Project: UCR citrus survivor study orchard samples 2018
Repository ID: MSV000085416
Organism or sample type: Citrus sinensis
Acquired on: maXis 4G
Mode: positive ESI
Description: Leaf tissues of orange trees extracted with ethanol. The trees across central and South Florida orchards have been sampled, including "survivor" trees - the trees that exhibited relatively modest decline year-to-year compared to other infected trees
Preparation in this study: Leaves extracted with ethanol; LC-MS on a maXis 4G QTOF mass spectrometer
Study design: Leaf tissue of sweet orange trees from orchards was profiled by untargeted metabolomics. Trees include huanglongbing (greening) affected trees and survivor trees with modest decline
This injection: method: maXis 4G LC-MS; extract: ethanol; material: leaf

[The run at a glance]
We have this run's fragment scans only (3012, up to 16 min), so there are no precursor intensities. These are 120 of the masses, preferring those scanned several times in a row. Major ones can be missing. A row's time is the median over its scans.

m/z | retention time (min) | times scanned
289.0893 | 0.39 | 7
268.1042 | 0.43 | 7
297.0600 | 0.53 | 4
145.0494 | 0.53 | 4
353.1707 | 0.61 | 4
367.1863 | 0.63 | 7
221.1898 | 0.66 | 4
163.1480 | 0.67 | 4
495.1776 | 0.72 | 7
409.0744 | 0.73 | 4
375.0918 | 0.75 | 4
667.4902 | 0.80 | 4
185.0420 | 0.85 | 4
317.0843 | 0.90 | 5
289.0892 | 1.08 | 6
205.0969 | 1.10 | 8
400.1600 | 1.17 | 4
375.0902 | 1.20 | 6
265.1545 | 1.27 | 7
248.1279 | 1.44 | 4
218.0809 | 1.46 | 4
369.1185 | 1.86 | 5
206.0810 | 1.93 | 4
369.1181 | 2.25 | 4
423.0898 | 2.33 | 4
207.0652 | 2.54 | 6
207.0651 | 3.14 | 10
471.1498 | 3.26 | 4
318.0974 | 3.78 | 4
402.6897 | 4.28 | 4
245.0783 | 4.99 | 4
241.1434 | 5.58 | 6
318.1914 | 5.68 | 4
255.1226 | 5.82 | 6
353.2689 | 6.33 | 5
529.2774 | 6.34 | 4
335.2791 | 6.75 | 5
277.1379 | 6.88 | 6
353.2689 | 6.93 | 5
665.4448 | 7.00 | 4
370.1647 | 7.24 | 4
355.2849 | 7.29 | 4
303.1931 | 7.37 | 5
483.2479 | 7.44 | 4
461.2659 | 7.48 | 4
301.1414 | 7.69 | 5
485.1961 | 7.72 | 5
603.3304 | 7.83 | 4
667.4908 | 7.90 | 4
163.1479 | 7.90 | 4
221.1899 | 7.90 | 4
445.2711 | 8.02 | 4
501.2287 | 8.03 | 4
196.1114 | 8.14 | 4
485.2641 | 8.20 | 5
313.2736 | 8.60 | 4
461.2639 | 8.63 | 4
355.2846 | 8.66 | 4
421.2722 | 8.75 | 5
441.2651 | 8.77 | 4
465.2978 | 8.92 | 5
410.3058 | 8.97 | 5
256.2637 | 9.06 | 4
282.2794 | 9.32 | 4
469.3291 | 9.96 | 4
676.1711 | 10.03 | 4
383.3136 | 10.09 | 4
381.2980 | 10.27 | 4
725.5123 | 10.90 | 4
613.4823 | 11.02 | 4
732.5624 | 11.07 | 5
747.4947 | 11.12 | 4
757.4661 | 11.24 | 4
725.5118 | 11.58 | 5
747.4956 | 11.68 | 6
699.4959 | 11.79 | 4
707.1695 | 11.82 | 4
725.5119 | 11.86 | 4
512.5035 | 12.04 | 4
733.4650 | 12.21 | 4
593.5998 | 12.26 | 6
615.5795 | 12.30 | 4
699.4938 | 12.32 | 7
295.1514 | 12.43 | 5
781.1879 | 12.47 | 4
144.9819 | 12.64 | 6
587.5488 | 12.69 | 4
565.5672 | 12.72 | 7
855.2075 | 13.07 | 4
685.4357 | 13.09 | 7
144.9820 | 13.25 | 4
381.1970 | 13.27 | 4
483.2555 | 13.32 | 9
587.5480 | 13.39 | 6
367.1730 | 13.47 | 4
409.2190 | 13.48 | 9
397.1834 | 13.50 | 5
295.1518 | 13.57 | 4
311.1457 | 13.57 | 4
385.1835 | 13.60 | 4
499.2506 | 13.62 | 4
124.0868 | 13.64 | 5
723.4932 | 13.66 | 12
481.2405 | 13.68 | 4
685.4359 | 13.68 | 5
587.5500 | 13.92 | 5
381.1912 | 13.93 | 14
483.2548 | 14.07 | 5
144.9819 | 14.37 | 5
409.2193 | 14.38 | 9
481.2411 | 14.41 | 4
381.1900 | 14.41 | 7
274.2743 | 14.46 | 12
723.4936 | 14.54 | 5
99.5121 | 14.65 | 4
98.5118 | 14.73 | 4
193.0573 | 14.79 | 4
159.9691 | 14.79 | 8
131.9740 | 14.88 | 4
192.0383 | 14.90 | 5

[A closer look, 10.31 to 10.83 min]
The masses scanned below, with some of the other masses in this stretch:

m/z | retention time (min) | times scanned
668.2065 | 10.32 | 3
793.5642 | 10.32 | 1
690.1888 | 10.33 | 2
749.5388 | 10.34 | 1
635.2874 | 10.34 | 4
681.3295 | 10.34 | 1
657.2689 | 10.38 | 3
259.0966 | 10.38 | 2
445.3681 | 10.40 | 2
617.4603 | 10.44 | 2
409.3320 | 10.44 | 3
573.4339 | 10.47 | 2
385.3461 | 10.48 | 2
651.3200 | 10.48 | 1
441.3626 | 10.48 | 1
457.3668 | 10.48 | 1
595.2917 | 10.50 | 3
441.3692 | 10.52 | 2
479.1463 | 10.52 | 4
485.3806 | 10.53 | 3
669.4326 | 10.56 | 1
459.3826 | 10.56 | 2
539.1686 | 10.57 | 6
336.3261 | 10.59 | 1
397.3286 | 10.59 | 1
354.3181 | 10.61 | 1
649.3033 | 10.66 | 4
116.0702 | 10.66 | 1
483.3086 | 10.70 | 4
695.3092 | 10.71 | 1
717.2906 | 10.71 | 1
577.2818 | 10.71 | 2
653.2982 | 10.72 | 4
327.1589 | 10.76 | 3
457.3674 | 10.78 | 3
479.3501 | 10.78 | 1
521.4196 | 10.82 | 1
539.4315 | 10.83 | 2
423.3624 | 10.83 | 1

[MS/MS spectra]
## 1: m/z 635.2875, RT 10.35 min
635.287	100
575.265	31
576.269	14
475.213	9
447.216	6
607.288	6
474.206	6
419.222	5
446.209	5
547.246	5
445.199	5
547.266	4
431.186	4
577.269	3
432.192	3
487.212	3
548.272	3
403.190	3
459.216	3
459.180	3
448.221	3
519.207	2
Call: Likely formula C37H38N4O6 ([M+H]+, ion C37H39N4O6+). Confidence 0.92. Likely class: Tetrapyrroles and derivatives.
Peak formulas, by exact mass:
432.192 C25H26N3O4+
445.199 C28H29O5+
474.206 C32H28NO3+
475.213 C30H27N4O2+
519.207 C36H27N2O2+
575.265 C35H35N4O4+ (loss of C2H4O2)
607.288 C36H39N4O5+ (loss of CO)
635.287 C37H39N4O6+ precursor

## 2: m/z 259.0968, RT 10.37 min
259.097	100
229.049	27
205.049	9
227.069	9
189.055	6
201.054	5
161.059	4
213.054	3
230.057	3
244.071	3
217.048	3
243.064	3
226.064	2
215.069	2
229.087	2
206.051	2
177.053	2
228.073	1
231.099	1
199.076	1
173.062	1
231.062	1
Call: The ion is C15H15O4+. Confidence 1.00. Likely class: Coumarins and derivatives.
Peak formulas, by exact mass:
161.059 C10H9O2+ (loss of C5H6O2)
189.055 C11H9O3+ (loss of C4H6O)
199.076 C13H11O2+ (loss of C2H4O2)
201.054 C12H9O3+ (loss of C3H6O)
205.049 C11H9O4+ (loss of C4H6)
213.054 C13H9O3+ (loss of C2H6O)
217.048 C12H9O4+ (loss of C3H6)
227.069 C14H11O3+ (loss of CH4O)
229.049 C13H9O4+ (loss of C2H6)
230.057 C13H10O4+•
243.064 C14H11O4+ (loss of CH4)
259.097 C15H15O4+ precursor

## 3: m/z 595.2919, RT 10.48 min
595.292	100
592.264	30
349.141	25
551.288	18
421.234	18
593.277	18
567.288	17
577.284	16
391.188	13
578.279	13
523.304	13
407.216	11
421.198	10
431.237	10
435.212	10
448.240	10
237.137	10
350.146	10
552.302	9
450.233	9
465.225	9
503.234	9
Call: Tentative composition C35H39N4O5+. A better scan would help confirm this.

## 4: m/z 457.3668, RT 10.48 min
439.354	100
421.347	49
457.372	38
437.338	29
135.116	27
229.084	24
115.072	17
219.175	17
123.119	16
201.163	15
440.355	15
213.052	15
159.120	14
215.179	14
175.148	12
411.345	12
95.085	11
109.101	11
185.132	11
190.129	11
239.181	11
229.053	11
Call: The ion is C30H49O3+.

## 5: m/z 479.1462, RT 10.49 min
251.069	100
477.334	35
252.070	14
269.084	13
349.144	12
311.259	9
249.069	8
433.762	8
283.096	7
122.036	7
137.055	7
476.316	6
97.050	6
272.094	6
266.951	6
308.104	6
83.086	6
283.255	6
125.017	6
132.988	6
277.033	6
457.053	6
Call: The ion is C28H24NaO6+. A better scan would help confirm this. Confidence 0.97.
Peak formulas, by exact mass:
83.086 C6H11+
251.069 C16H11O3+
283.096 C17H15O4+
349.144 C22H21O4+

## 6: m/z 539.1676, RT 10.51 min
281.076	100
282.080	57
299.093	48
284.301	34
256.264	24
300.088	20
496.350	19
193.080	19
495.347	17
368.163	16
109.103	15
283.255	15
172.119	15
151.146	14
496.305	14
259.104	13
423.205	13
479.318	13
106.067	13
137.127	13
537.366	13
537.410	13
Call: Tentative composition C30H28NaO8+. Much of the strong signal is not assigned to this ion.

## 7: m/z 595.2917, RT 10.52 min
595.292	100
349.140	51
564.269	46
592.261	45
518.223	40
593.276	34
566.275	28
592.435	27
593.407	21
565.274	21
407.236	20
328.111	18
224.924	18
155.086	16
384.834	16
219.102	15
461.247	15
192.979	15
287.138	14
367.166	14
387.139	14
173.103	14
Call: Tentative composition C35H39N4O5+. A better scan would help confirm this.

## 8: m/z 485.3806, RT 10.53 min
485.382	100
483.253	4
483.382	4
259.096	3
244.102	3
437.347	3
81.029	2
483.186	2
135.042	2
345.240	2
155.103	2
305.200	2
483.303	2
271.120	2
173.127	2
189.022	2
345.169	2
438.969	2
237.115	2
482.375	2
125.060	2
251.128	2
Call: Tentative composition C26H54NaO6+. This ion alone may not settle the call.

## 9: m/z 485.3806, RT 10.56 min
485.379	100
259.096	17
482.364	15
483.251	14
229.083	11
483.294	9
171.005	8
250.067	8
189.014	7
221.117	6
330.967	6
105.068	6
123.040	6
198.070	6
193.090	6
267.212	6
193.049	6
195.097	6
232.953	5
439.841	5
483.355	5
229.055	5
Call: Tentative composition C26H54NaO6+. This ion alone may not settle the call.

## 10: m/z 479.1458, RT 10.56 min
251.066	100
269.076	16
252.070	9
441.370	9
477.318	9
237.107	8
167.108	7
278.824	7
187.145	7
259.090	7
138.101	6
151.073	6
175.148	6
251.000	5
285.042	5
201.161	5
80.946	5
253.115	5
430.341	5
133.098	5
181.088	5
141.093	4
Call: The ion is C28H24NaO6+. A better scan would help confirm this.

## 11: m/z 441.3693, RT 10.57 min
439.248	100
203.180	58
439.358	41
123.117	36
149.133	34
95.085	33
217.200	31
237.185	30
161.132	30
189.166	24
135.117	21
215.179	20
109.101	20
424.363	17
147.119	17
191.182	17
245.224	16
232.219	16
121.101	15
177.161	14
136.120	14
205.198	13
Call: By mass alone: 161.132 C12H17+, 135.117 C10H15+, 123.117 C9H15+, 121.101 C9H13+, 109.101 C8H13+.

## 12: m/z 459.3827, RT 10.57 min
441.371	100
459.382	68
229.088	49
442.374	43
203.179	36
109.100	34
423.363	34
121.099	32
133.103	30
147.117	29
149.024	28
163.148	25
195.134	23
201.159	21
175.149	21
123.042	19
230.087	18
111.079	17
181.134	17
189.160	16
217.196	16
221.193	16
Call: The ion is C30H51O3+.

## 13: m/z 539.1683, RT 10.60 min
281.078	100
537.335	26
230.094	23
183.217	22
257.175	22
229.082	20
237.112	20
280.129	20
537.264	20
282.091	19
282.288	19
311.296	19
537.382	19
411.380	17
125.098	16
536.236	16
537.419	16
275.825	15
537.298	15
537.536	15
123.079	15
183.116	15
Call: The ion is C30H28NaO8+. A better scan would help confirm this.

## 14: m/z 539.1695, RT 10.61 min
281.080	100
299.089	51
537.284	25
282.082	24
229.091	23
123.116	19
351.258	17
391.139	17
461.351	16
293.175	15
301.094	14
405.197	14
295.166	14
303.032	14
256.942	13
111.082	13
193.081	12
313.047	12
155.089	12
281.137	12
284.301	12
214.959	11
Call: The ion is C30H28NaO8+. A better scan would help confirm this.

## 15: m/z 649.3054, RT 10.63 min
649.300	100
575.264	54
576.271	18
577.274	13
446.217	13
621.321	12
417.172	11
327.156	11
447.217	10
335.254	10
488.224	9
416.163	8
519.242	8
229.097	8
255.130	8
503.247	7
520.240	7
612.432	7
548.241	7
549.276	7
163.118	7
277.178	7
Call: Mass differences fit C6H10O4 to 503.247.

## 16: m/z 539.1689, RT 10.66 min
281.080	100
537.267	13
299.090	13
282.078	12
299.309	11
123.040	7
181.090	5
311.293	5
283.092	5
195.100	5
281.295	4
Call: The ion is C30H28NaO8+. A better scan would help confirm this. Confidence 0.94.
Peak formulas, by exact mass:
281.080 C17H13O4+
299.090 C17H15O5+

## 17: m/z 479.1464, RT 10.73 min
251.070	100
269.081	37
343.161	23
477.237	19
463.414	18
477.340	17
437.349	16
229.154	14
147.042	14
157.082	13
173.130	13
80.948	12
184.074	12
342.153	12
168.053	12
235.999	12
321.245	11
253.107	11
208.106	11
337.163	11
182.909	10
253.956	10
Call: Tentative composition C28H24NaO6+.

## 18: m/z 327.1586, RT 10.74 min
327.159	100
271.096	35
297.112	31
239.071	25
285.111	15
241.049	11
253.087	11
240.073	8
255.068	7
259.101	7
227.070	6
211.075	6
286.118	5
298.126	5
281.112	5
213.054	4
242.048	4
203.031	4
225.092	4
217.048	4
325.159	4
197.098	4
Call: Likely formula C20H22O4 ([M+H]+, ion C20H23O4+). Confidence 0.96.
Candidates for C20H22O4 [M+H]+, with the chance of each:
Dentatin, C=CC(C)(C)c1c2c(c(OC)c3ccc(=O)oc13)C=CC(C)(C)O2 (0.29)
C=CC(C)(C)c1c(OC)c2c(c3ccc(=O)oc13)OC(C)(C)C=C2 (0.17)
not listed (0.54)
Peak formulas, by exact mass:
211.075 C14H11O2+
213.054 C13H9O3+
227.070 C14H11O3+
241.049 C14H9O4+ (loss of C6H14)
271.096 C16H15O4+ (loss of C4H8)
285.111 C17H17O4+ (loss of C3H6)
297.112 C18H17O4+ (loss of C2H6)
327.159 C20H23O4+ precursor

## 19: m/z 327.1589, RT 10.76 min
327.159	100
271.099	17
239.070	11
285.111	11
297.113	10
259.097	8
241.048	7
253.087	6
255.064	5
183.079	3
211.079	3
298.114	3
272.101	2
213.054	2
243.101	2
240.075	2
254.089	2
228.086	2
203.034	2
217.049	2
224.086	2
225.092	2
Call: The ion is C20H23O4+. A better scan would help confirm this.

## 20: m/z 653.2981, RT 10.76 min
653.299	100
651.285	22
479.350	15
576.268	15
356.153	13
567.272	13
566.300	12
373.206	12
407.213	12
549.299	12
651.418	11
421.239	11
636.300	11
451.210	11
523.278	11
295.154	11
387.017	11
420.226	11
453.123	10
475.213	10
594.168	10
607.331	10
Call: Tentative composition C37H41N4O7+. A better scan would help confirm this.

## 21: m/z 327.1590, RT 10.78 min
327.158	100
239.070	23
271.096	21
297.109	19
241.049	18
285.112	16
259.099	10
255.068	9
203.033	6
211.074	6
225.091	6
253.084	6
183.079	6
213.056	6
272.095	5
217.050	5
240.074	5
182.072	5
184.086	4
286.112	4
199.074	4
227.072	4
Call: The ion is C20H23O4+. A better scan would help confirm this.

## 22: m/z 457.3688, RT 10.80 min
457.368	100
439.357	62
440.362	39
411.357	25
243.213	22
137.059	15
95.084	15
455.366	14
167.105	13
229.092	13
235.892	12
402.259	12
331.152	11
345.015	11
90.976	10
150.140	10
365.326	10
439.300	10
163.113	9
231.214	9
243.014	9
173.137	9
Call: Tentative composition C30H49O3+.

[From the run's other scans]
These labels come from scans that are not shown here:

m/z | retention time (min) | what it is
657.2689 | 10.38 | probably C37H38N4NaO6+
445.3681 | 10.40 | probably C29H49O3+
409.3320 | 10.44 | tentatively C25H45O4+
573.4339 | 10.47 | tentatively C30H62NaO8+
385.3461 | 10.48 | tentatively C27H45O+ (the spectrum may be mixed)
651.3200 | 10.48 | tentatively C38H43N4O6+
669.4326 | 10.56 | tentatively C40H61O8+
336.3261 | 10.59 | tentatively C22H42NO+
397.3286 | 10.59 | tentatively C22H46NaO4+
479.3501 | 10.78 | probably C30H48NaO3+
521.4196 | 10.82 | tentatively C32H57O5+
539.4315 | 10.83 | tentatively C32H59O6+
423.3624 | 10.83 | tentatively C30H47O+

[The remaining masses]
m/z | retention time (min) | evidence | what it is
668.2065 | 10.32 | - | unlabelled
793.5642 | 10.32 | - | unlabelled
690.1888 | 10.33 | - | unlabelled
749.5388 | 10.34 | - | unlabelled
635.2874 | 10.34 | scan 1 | probably C37H38N4O6 [M+H]+
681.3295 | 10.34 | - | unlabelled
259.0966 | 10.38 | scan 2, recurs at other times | C15H15O4+ (perhaps background, or a peak's tail)
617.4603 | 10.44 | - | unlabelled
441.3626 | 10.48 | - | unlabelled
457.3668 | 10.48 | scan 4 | probably C30H49O3+
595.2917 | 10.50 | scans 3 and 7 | tentatively C35H39N4O5+
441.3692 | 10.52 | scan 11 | unlabelled
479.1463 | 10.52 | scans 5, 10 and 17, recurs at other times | probably C28H24NaO6+ (perhaps background, or a peak's tail)
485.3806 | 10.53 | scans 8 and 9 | tentatively C26H54NaO6+
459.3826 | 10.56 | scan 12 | probably C30H51O3+
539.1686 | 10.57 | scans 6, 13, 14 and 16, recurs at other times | tentatively C30H28NaO8+ (the spectrum may be mixed) (perhaps background, or a peak's tail)
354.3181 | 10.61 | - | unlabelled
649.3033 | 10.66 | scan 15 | unlabelled
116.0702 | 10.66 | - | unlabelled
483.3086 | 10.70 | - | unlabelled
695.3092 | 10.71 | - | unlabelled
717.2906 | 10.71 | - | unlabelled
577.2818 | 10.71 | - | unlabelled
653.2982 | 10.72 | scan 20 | tentatively C37H41N4O7+
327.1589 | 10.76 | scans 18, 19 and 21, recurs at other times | probably C20H22O4 [M+H]+ (perhaps background, or a peak's tail)
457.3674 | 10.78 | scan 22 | tentatively C30H49O3+